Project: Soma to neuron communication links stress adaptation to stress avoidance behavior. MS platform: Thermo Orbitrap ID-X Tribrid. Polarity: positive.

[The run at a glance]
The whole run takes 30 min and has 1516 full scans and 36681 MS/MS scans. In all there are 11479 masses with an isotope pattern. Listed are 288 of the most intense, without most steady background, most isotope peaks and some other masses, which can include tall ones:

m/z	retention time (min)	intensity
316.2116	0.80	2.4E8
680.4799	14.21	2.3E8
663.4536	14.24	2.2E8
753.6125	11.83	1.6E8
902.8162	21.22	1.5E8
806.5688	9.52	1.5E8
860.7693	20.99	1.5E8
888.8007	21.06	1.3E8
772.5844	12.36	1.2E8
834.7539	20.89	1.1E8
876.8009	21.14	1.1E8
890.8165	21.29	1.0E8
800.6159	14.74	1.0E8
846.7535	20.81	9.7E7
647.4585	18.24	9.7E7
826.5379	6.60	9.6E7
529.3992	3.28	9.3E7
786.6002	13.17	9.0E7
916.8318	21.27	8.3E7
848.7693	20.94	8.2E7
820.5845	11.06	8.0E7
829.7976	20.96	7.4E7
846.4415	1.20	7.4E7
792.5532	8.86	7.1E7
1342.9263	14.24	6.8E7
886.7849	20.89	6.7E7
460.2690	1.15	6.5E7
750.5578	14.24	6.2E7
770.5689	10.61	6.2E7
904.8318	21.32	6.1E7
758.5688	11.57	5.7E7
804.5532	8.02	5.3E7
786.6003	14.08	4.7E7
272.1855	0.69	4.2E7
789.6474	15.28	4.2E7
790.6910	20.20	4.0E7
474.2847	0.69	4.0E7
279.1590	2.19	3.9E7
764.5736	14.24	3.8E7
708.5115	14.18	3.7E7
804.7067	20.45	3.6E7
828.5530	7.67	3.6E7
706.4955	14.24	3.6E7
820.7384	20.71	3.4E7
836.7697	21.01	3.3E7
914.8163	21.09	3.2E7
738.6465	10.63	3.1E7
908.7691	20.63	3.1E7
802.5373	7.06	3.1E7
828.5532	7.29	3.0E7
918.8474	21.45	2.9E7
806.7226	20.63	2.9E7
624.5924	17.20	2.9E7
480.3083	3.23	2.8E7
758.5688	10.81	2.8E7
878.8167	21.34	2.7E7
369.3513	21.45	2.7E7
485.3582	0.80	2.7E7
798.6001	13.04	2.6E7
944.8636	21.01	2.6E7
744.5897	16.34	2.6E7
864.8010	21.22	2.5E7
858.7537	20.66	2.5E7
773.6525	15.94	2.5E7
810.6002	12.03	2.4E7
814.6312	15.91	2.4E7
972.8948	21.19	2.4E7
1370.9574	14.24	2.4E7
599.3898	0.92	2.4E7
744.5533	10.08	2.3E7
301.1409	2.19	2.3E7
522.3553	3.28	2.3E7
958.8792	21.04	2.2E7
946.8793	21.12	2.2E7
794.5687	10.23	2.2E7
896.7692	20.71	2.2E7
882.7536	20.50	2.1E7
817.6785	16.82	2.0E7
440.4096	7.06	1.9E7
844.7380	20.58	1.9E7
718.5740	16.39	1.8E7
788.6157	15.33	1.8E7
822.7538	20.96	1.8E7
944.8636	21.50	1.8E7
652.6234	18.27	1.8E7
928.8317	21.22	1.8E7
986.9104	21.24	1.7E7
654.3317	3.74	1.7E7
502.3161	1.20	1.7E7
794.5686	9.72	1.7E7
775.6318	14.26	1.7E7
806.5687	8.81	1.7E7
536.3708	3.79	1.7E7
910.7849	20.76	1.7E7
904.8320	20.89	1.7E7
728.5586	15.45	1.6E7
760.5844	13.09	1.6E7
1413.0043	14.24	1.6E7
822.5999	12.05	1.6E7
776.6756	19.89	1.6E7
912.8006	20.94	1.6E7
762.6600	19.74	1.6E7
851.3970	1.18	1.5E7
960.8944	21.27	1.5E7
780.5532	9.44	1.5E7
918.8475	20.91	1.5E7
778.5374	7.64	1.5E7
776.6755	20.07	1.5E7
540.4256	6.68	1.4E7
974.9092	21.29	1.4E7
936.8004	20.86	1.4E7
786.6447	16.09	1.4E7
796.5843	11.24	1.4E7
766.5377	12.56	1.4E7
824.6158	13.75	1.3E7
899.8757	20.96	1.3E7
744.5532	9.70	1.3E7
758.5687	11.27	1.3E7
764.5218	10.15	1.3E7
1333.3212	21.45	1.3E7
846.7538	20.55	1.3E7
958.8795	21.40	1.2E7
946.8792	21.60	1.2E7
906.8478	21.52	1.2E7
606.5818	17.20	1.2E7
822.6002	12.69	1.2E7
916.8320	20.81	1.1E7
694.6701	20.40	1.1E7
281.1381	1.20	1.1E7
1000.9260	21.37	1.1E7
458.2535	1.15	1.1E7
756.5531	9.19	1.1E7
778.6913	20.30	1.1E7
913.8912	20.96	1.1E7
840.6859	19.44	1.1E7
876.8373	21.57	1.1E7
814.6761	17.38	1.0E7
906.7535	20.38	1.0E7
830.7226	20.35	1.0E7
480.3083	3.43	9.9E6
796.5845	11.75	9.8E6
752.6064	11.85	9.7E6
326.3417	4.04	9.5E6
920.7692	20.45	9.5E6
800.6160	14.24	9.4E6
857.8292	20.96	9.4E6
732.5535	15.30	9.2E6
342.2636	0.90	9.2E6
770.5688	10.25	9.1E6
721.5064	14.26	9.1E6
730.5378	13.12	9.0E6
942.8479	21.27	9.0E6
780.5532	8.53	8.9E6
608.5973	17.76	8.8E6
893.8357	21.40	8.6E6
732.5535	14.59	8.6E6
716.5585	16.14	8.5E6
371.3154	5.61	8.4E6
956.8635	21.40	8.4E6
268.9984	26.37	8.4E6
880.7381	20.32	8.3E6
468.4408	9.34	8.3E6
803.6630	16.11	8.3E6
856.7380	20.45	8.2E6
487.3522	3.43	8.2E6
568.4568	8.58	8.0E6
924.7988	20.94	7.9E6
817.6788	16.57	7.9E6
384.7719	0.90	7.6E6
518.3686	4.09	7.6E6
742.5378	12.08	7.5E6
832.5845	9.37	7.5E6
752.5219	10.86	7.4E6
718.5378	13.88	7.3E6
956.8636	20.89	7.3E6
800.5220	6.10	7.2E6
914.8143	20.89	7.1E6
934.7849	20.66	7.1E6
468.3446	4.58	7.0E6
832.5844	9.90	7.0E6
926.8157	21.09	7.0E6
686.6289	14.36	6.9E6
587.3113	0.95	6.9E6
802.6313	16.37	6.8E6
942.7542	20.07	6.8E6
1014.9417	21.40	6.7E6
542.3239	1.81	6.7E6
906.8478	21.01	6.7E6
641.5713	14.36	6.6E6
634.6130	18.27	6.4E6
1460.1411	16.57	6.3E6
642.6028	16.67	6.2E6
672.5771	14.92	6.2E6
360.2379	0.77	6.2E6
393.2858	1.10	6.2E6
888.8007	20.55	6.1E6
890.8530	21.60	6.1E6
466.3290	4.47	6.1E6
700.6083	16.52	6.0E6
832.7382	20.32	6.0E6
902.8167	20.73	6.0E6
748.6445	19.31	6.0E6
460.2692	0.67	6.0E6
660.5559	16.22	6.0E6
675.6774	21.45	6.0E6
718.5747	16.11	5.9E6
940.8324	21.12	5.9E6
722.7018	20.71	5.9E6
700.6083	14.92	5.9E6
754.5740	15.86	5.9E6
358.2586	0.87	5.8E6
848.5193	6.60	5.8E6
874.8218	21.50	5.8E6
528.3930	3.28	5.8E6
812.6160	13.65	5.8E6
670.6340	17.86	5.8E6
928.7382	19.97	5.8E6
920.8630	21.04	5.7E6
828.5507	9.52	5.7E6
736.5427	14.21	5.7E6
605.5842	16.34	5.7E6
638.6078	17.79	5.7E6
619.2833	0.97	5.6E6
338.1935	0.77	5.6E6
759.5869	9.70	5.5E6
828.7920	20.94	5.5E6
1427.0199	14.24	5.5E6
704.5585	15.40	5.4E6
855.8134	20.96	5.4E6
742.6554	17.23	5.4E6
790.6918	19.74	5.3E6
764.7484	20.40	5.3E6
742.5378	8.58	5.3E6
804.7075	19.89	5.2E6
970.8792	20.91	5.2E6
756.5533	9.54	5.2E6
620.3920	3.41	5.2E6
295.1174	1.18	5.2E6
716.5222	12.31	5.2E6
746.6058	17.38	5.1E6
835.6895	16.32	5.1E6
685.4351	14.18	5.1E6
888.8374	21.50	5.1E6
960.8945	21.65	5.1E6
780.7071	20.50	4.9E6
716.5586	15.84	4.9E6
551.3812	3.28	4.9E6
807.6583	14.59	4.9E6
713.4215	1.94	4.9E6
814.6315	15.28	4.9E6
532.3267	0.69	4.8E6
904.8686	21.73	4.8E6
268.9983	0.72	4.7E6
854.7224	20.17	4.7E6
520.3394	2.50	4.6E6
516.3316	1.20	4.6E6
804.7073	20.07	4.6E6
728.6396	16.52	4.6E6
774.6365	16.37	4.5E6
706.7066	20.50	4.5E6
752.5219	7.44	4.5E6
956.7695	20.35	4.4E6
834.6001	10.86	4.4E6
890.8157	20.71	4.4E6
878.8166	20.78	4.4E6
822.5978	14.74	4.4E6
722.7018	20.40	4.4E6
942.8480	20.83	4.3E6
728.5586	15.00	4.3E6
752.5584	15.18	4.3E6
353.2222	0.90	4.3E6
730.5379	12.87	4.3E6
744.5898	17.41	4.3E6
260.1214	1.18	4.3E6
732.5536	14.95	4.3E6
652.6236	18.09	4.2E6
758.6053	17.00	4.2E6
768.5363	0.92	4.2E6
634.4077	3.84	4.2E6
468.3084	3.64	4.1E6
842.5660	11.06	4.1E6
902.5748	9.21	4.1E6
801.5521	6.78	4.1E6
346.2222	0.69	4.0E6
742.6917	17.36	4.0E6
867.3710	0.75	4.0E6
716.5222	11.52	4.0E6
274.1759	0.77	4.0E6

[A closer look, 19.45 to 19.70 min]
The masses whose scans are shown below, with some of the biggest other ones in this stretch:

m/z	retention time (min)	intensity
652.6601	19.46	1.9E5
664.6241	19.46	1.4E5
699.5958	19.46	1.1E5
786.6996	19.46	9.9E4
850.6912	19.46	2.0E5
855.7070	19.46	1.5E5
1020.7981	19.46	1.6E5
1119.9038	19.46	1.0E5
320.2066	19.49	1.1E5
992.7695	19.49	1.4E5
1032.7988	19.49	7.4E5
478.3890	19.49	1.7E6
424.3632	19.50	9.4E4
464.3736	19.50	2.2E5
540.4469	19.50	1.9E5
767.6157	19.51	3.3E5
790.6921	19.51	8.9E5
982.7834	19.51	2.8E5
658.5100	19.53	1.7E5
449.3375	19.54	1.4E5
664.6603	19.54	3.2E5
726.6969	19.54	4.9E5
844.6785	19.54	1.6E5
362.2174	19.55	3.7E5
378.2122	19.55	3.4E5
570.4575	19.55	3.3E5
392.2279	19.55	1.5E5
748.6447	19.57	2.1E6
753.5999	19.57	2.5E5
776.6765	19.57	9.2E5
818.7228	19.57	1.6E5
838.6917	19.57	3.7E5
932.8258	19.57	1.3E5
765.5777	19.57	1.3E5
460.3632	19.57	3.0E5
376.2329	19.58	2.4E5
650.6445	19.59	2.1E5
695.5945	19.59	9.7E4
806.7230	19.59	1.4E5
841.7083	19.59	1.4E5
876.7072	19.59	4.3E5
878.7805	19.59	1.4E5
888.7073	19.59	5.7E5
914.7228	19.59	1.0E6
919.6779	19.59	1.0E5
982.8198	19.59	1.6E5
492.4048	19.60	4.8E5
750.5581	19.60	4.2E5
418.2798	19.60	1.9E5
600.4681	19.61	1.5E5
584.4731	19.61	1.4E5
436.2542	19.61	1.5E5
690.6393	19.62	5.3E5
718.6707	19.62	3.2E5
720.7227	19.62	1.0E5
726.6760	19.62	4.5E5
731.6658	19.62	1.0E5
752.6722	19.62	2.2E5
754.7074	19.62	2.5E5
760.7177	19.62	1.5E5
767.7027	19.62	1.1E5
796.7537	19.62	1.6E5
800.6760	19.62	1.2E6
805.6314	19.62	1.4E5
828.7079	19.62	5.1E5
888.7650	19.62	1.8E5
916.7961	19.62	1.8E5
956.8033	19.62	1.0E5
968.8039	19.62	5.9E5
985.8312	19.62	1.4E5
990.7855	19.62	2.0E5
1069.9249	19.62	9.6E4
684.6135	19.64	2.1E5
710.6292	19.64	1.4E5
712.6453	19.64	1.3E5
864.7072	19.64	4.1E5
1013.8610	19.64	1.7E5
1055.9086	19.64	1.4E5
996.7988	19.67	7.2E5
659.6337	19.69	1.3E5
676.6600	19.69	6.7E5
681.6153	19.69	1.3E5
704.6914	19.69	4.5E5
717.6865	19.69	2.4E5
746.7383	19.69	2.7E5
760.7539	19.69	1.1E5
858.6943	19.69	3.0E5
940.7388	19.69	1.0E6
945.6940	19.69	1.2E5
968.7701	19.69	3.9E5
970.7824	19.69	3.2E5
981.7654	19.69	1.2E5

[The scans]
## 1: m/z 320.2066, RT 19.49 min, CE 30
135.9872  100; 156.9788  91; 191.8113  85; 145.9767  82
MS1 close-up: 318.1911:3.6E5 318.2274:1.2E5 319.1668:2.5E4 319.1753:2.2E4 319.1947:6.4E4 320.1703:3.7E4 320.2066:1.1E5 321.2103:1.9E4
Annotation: Tentative composition C15H30NO6+. Another ion of the same compound would help confirm this. Much of the strong signal is not assigned to this ion.

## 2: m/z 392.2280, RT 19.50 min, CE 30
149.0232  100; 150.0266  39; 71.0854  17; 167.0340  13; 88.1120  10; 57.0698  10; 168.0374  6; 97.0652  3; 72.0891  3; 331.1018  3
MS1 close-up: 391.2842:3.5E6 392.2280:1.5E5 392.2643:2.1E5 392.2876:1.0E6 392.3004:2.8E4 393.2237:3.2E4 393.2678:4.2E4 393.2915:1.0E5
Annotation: Tentative composition C18H34NO8+. The call may need more than this one scan. The spectrum may be mixed.
Assigned peaks: m/z 57.0698 C4H9+; m/z 71.0854 C5H11+; m/z 149.0232 C8H5O3+; m/z 167.0340 C8H7O4+

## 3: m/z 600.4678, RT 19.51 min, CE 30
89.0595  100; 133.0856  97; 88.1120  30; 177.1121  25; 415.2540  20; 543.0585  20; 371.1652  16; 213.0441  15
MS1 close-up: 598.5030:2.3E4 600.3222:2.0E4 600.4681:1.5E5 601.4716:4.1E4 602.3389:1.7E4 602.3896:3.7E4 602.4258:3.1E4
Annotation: The ion is C30H66NO10+. Class: Organooxygen compounds.
Assigned peaks: m/z 89.0595 C4H9O2+; m/z 133.0856 C6H13O3+; m/z 177.1121 C8H17O4+; m/z 415.2540 C18H39O10+ (loss of C12H27N)

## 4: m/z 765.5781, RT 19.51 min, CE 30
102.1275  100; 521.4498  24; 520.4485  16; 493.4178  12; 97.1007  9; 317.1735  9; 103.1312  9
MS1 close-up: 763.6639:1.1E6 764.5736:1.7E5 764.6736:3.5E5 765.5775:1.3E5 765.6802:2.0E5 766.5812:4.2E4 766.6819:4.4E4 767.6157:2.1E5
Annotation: Fragments with one fitting formula: 102.1275 C6H16N+, 97.1007 C7H13+. The spectrum may be mixed.

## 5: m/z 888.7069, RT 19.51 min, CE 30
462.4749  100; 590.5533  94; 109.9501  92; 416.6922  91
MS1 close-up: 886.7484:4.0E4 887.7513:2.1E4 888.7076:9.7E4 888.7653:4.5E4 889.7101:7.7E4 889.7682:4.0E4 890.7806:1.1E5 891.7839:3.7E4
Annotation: Tentative composition C57H94NO6+. This scan alone may not settle the call.

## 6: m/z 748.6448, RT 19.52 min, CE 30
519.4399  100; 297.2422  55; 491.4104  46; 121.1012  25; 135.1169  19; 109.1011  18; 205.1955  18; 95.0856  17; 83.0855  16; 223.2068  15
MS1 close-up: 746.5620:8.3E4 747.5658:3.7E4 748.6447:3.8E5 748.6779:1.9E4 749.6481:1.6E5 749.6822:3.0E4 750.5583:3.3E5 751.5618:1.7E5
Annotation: triacylglycerol; TG 43:3; C46H82O6; [M+NH4]+.
Assigned peaks: m/z 83.0855 C6H11+; m/z 95.0856 C7H11+; m/z 109.1011 C8H13+; m/z 121.1012 C9H13+; m/z 135.1169 C10H15+; m/z 205.1955 C15H25+; m/z 297.2422 C18H33O3+; m/z 519.4399 C33H59O4+

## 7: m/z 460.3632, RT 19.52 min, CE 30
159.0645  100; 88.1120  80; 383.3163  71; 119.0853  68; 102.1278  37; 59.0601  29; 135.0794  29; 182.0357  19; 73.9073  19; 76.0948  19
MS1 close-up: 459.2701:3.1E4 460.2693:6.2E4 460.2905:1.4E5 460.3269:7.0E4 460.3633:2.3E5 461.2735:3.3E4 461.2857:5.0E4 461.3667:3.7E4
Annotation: The ion is C25H50NO6+.
Assigned peaks: m/z 119.0853 C9H11+; m/z 135.0794 C9H11O+; m/z 159.0645 C7H11O4+

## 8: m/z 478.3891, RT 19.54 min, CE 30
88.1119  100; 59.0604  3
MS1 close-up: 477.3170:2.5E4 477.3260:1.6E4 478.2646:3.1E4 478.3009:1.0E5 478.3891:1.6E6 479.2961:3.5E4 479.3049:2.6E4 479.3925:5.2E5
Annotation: The ion is C29H52NO4+.
Assigned peaks: m/z 88.1119 C5H14N+

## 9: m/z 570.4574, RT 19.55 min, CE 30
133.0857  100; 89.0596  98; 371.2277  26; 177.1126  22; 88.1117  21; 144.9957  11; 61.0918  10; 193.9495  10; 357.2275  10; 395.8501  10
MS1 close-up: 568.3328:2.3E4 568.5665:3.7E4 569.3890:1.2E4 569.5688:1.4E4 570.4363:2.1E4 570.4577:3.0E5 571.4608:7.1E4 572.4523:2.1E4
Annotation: The ion is C29H64NO9+.
Assigned peaks: m/z 89.0596 C4H9O2+; m/z 133.0857 C6H13O3+; m/z 177.1126 C8H17O4+; m/z 371.2277 C16H35O9+ (loss of C13H29N)

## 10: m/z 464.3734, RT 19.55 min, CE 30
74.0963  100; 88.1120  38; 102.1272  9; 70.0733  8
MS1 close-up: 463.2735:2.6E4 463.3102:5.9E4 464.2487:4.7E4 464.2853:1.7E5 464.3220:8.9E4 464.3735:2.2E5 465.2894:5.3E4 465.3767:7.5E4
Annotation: The ion is C28H50NO4+.
Assigned peaks: m/z 74.0963 C4H12N+; m/z 88.1120 C5H14N+; m/z 102.1272 C6H16N+

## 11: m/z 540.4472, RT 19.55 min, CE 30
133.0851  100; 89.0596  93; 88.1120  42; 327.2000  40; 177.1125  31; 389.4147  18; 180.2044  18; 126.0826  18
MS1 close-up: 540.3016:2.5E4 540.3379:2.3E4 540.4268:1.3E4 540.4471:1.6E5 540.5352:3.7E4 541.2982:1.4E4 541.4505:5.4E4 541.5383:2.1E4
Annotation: The ion is C28H62NO8+.
Assigned peaks: m/z 327.2000 C14H31O8+

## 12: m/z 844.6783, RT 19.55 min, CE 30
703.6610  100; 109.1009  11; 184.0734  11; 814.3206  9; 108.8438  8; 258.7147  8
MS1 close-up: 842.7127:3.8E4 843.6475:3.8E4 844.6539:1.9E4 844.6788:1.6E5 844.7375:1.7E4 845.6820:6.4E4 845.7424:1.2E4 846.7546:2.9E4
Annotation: The ion is C48H95NO8P+.
Assigned peaks: m/z 109.1009 C8H13+; m/z 184.0734 C5H15NO4P+

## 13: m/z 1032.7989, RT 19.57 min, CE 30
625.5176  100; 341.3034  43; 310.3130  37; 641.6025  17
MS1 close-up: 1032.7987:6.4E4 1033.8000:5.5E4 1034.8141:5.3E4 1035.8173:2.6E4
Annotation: Tentative composition C61H111NO9P+.
Assigned peaks: m/z 625.5176 C41H69O4+; m/z 641.6025 C47H77+

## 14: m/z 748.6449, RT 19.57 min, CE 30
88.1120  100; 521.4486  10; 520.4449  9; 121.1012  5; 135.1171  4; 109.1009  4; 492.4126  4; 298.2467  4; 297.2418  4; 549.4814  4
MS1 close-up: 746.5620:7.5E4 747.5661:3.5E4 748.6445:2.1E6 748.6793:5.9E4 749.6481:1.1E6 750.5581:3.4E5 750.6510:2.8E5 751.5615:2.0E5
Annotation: The ion is C46H86NO6+.
Assigned peaks: m/z 109.1009 C8H13+; m/z 121.1012 C9H13+; m/z 135.1171 C10H15+

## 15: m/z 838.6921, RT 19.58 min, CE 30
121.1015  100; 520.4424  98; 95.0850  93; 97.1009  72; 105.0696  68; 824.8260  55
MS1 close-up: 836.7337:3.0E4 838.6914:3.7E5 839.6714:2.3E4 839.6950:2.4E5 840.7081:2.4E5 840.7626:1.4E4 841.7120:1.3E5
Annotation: Tentative composition C53H92NO6+.
Assigned peaks: m/z 95.0850 C7H11+; m/z 97.1009 C7H13+; m/z 105.0696 C8H9+; m/z 121.1015 C9H13+

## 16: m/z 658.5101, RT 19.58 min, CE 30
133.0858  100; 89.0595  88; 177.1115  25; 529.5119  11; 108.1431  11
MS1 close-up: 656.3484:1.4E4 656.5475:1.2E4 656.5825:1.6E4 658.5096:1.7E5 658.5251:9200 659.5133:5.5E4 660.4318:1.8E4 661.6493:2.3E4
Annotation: Likely formula C33H68O11 ([M+NH4]+, ion C33H72NO11+).
Assigned peaks: m/z 89.0595 C4H9O2+; m/z 133.0858 C6H13O3+; m/z 177.1115 C8H17O4+

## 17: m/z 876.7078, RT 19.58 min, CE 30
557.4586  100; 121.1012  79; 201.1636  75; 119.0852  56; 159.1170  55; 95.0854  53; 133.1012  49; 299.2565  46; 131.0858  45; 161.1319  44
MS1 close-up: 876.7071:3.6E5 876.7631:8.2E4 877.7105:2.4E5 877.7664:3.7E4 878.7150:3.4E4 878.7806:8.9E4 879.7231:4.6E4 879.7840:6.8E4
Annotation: The ion is C56H94NO6+. Class: Glycerolipids.
Assigned peaks: m/z 95.0854 C7H11+; m/z 119.0852 C9H11+; m/z 121.1012 C9H13+; m/z 131.0858 C10H11+; m/z 133.1012 C10H13+; m/z 159.1170 C12H15+; m/z 161.1319 C12H17+; m/z 201.1636 C15H21+; m/z 557.4586 C39H59NO+•

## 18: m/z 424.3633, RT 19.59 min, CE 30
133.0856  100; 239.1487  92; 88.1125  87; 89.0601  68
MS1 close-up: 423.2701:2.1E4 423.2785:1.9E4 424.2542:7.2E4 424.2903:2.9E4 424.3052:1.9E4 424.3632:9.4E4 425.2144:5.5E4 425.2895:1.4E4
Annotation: The ion is C22H50NO6+.
Assigned peaks: m/z 239.1487 C10H23O6+ (loss of C12H27N)

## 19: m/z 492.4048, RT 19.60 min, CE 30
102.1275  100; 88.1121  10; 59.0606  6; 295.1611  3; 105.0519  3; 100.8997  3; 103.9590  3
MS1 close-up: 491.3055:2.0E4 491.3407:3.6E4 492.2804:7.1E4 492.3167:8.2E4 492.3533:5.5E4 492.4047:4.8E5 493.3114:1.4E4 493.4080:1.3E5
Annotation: Tentative composition C30H54NO4+.
Assigned peaks: m/z 88.1121 C5H14N+; m/z 102.1275 C6H16N+

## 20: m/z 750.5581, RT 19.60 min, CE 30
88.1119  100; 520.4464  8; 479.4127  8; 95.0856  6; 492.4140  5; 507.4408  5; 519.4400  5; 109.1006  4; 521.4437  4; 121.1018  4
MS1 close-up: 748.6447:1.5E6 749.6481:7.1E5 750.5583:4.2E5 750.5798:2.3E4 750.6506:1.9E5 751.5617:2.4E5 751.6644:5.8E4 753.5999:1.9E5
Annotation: Fragments with one fitting formula: 95.0856 C7H11+, 88.1119 C5H14N+.

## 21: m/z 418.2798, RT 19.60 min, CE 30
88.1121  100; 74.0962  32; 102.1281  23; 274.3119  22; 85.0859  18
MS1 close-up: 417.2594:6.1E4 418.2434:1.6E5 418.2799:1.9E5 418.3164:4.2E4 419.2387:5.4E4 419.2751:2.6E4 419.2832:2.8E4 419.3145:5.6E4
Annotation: Tentative composition C21H40NO7+. This scan alone may not settle the call. The spectrum may be mixed.
Assigned peaks: m/z 74.0962 C4H12N+; m/z 88.1121 C5H14N+; m/z 102.1281 C6H16N+

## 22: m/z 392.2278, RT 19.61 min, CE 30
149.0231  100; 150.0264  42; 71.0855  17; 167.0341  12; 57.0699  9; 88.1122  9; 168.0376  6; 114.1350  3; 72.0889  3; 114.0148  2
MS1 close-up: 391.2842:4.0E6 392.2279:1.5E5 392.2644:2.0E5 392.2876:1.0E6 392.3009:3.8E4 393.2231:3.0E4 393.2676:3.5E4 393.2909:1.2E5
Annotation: Tentative composition C18H34NO8+. The call may need more than this one scan. The spectrum may be mixed.
Assigned peaks: m/z 57.0699 C4H9+; m/z 71.0855 C5H11+; m/z 149.0231 C8H5O3+; m/z 167.0341 C8H7O4+

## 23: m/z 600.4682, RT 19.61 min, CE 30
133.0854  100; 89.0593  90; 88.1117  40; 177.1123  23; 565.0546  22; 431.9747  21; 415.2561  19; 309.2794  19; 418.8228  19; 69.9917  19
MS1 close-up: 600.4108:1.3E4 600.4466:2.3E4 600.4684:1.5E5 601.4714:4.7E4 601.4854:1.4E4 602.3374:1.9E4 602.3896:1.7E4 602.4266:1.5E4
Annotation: The ion is C30H66NO10+. Class: Organooxygen compounds.
Assigned peaks: m/z 89.0593 C4H9O2+; m/z 133.0854 C6H13O3+; m/z 177.1123 C8H17O4+

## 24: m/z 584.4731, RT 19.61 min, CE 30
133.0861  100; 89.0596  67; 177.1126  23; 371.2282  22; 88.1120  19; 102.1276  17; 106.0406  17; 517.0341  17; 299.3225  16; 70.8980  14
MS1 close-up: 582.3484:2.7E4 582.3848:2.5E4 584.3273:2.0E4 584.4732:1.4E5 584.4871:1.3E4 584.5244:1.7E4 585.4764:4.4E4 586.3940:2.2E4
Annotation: [M+NH4]+ of C30H62O9; a weak lead is CCCCCCCCCCCCCCOCCOCCOCCOCCOCCOCCOCCOCCO or something close to it. Class: Organooxygen compounds.
Assigned peaks: m/z 89.0596 C4H9O2+; m/z 106.0406 C7H6O+•; m/z 133.0861 C6H13O3+; m/z 177.1126 C8H17O4+

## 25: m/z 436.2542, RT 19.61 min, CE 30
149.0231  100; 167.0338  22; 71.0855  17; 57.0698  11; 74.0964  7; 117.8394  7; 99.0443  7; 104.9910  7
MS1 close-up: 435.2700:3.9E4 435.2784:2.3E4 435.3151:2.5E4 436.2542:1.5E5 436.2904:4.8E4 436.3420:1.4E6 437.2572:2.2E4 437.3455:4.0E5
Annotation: Fragments with one fitting formula: 99.0443 C5H7O2+, 74.0964 C4H12N+, 71.0855 C5H11+, 57.0698 C4H9+. The spectrum may be mixed.

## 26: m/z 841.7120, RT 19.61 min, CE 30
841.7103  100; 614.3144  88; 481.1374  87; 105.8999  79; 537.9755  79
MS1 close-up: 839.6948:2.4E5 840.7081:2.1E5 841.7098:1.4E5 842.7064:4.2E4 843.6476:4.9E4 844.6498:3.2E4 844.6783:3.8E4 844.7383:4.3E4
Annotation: Tentative composition C53H94NO6+. The selected precursor is its M+1 isotope peak.

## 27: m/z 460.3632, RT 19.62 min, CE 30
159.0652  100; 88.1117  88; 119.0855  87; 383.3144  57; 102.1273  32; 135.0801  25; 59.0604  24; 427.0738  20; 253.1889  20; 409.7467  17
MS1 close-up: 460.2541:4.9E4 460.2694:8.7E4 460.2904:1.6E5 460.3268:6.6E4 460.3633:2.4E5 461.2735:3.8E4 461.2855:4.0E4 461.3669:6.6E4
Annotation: The ion is C25H50NO6+.
Assigned peaks: m/z 119.0855 C9H11+; m/z 135.0801 C9H11O+; m/z 159.0652 C7H11O4+; m/z 383.3144 C23H43O4+ (loss of C2H7NO2)

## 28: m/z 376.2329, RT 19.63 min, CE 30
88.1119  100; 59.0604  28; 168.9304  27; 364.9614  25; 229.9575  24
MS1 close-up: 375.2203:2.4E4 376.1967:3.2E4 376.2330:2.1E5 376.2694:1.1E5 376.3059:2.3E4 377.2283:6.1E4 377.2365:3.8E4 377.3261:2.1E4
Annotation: Tentative composition C18H34NO7+. This scan alone may not settle the call. Much of the strong signal is not assigned to this ion.

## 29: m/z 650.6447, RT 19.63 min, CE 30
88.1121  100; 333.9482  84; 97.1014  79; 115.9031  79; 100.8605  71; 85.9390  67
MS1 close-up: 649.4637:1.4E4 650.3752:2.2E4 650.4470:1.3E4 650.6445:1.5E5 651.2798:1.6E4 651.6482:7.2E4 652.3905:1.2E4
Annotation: Tentative composition C42H84NO3+. This scan alone may not settle the call. Much of the strong signal is not assigned to this ion.

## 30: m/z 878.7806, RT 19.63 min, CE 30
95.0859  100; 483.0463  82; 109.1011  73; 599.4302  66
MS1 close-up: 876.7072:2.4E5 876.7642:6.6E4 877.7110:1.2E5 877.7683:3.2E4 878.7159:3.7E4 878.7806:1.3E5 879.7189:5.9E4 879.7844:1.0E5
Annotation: Tentative composition C54H104NO7+.
Assigned peaks: m/z 95.0859 C7H11+; m/z 109.1011 C8H13+

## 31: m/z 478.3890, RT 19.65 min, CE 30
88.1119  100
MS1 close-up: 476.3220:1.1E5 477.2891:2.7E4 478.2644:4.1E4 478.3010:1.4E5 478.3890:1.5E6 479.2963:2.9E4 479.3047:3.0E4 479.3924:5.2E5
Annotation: Tentative composition C29H52NO4+.
Assigned peaks: m/z 88.1119 C5H14N+

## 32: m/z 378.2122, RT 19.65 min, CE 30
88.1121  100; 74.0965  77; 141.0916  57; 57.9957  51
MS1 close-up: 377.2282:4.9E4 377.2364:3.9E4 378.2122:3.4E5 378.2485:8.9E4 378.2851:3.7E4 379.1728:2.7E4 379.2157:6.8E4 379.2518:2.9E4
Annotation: Tentative composition C17H32NO8+. This scan alone may not settle the call.
Assigned peaks: m/z 74.0965 C4H12N+; m/z 88.1121 C5H14N+; m/z 141.0916 C8H13O2+

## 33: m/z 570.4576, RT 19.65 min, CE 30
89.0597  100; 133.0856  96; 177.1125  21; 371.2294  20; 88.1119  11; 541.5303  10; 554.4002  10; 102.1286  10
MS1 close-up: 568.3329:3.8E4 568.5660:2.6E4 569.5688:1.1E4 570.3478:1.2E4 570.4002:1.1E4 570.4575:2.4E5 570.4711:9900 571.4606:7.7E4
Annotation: Likely formula C29H60O9 ([M+NH4]+, ion C29H64NO9+). Class: Organooxygen compounds.
Assigned peaks: m/z 89.0597 C4H9O2+; m/z 133.0856 C6H13O3+; m/z 177.1125 C8H17O4+
Possible structures for C29H60O9 [M+NH4]+ (probability): 26% CCCCCCCCCCCC(C)OCCOCCOCCOCCOCCOCCOCCOCCO; 14% CCCCCCCCCCCCCOCCOCCOCCOCCOCCOCCOCCOCCO; 4% CCCCCCCCCCC(CC)OCCOCCOCCOCCOCCOCCOCCOCCO (in silico); 3% CCCCCCC(CCCCCC)OCCOCCOCCOCCOCCOCCOCCOCCO (in silico); 53% not listed

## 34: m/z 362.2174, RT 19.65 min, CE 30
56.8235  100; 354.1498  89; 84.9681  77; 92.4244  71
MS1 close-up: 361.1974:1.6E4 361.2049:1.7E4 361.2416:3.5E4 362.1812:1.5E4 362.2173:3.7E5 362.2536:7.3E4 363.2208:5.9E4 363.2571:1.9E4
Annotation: Tentative composition C17H32NO7+. This scan alone may not settle the call. Much of the strong signal is not assigned to this ion.

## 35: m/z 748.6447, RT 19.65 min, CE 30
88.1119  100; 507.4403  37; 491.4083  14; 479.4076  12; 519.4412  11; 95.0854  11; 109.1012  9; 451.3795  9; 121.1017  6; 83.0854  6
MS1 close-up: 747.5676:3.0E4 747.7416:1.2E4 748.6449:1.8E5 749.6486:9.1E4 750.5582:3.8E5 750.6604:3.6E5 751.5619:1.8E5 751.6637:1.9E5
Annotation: The ion is C46H86NO6+.
Assigned peaks: m/z 83.0854 C6H11+; m/z 95.0854 C7H11+; m/z 109.1012 C8H13+; m/z 121.1017 C9H13+; m/z 479.4076 C30H55O4+; m/z 491.4083 C31H55O4+; m/z 507.4403 C32H59O4+; m/z 519.4412 C33H59O4+

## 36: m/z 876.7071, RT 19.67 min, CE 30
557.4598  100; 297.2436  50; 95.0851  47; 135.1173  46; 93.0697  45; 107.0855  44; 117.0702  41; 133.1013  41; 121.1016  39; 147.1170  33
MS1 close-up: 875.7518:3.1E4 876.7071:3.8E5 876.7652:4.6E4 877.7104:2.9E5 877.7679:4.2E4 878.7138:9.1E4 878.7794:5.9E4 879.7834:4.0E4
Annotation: The ion is C56H94NO6+.
Assigned peaks: m/z 93.0697 C7H9+; m/z 95.0851 C7H11+; m/z 107.0855 C8H11+; m/z 117.0702 C9H9+; m/z 121.1016 C9H13+; m/z 133.1013 C10H13+; m/z 135.1173 C10H15+; m/z 147.1170 C11H15+; m/z 557.4598 C39H59NO+•

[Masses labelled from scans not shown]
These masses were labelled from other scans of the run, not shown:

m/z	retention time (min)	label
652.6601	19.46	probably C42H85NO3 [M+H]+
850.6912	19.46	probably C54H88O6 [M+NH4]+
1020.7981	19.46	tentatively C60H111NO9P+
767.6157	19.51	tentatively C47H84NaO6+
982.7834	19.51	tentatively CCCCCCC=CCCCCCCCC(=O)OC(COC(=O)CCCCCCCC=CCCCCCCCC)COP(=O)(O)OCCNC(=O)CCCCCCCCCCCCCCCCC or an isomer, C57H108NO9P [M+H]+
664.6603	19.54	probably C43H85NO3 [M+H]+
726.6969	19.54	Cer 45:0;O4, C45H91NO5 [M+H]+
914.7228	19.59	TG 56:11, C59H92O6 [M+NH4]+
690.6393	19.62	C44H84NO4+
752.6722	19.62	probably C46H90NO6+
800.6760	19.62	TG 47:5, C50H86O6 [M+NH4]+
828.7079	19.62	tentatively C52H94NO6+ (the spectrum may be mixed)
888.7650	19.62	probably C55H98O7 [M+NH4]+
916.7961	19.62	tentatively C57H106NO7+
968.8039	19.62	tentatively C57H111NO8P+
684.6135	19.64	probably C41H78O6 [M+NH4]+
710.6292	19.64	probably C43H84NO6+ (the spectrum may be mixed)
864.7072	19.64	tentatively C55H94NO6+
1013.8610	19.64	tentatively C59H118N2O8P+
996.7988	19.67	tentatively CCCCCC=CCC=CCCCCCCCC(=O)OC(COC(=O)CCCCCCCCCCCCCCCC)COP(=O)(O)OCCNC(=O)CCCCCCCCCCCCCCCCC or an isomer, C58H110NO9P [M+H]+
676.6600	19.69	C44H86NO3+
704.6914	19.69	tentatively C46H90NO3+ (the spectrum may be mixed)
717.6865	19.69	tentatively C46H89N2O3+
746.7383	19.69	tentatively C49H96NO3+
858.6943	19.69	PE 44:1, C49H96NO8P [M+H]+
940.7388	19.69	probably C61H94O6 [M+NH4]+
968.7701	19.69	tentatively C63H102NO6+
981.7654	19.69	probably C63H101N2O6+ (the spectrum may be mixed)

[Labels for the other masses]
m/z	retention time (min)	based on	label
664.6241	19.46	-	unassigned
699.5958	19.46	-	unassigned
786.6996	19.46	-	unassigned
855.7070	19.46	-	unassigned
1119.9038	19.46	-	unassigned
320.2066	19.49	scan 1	tentatively C15H30NO6+ (the spectrum may be mixed)
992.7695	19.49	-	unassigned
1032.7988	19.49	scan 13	tentatively C61H111NO9P+
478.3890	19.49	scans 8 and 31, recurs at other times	C29H52NO4+ (perhaps background, or a peak's tail)
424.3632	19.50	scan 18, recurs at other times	C22H50NO6+ (perhaps background, or a peak's tail)
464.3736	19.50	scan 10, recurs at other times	C28H50NO4+ (perhaps background, or a peak's tail)
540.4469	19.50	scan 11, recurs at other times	C28H62NO8+ (perhaps background, or a peak's tail)
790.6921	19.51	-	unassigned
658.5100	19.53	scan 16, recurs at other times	probably C33H68O11 [M+NH4]+ (perhaps background, or a peak's tail)
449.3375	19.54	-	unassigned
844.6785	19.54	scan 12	C48H95NO8P+
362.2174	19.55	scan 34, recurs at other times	tentatively C17H32NO7+ (the spectrum may be mixed) (perhaps background, or a peak's tail)
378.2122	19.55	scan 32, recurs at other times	tentatively C17H32NO8+ (perhaps background, or a peak's tail)
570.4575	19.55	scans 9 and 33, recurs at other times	probably C29H60O9 [M+NH4]+ (perhaps background, or a peak's tail)
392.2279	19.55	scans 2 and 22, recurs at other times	tentatively C18H34NO8+ (the spectrum may be mixed) (perhaps background, or a peak's tail)
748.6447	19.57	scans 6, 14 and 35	TG 43:3, C46H82O6 [M+NH4]+
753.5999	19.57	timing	probably [M+Na]+ of the molecule that gives 748.6447 (TG 43:3)
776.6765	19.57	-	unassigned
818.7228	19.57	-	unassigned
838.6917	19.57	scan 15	tentatively C53H92NO6+
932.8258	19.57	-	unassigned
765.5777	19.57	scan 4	unassigned
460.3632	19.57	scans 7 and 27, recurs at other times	C25H50NO6+ (perhaps background, or a peak's tail)
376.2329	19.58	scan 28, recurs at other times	tentatively C18H34NO7+ (the spectrum may be mixed) (perhaps background, or a peak's tail)
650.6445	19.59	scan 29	tentatively C42H84NO3+ (the spectrum may be mixed)
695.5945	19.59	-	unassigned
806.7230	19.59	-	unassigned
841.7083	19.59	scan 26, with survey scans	probably an isotope peak of 840.7084
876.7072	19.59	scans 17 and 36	C56H94NO6+
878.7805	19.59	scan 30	tentatively C54H104NO7+
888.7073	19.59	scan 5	tentatively C57H94NO6+
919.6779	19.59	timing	probably [M+Na]+ of the molecule that gives 914.7228 (TG 56:11)
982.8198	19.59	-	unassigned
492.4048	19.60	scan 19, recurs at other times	tentatively C30H54NO4+ (perhaps background, or a peak's tail)
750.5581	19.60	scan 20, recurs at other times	unassigned (perhaps background, or a peak's tail)
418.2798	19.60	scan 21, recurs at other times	tentatively C21H40NO7+ (the spectrum may be mixed) (perhaps background, or a peak's tail)
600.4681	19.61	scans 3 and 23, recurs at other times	C30H66NO10+ (perhaps background, or a peak's tail)
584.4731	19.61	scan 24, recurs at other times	tentatively CCCCCCCCCCCCCCOCCOCCOCCOCCOCCOCCOCCOCCO or an isomer, C30H62O9 [M+NH4]+, usually a lab contaminant (perhaps background, or a peak's tail)
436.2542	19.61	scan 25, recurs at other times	unassigned (perhaps background, or a peak's tail)
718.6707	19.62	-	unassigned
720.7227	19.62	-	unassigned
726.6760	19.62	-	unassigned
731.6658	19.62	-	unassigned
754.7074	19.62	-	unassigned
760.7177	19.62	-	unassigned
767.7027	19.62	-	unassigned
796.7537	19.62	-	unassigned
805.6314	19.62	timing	probably [M+Na]+ of the molecule that gives 800.6760 (TG 47:5)
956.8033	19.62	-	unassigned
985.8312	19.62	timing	probably [M+NH4]+ of the molecule that gives 968.8039 (tentatively C57H110NO8P)
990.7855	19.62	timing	probably [M+Na]+ of the molecule that gives 968.8039 (tentatively C57H110NO8P)
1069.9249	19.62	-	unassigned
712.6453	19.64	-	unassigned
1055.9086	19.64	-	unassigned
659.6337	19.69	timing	probably [M+H]+ of the molecule that gives 676.6600 (C44H82O3)
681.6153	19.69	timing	probably [M+Na]+ of the molecule that gives 676.6600 (C44H82O3)
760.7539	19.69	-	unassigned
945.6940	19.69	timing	probably [M+Na]+ of the molecule that gives 940.7388 (C61H94O6)
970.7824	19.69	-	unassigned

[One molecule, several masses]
- At 19.57 min, 2 masses probably come from one molecule, TG 43:3 (C46H82O6): 748.6447 [M+NH4]+ and 753.5999 [M+Na]+.
- At 19.59 min, 2 masses probably come from one molecule, TG 56:11 (C59H92O6): 914.7228 [M+NH4]+ and 919.6779 [M+Na]+.
- At 19.62 min, 2 masses probably come from one molecule, TG 47:5 (C50H86O6): 800.6760 [M+NH4]+ and 805.6314 [M+Na]+.
- At 19.62 min, 3 masses probably come from one molecule, C57H110NO8P: 968.8039 [M+H]+, 990.7855 [M+Na]+ and 985.8312 [M+NH4]+.
- At 19.69 min, 2 masses probably come from one molecule, C61H94O6: 940.7388 [M+NH4]+ and 945.6940 [M+Na]+.
- At 19.69 min, 3 masses probably come from one molecule, C44H82O3: 676.6600 [M+NH4]+, 659.6337 [M+H]+ and 681.6153 [M+Na]+.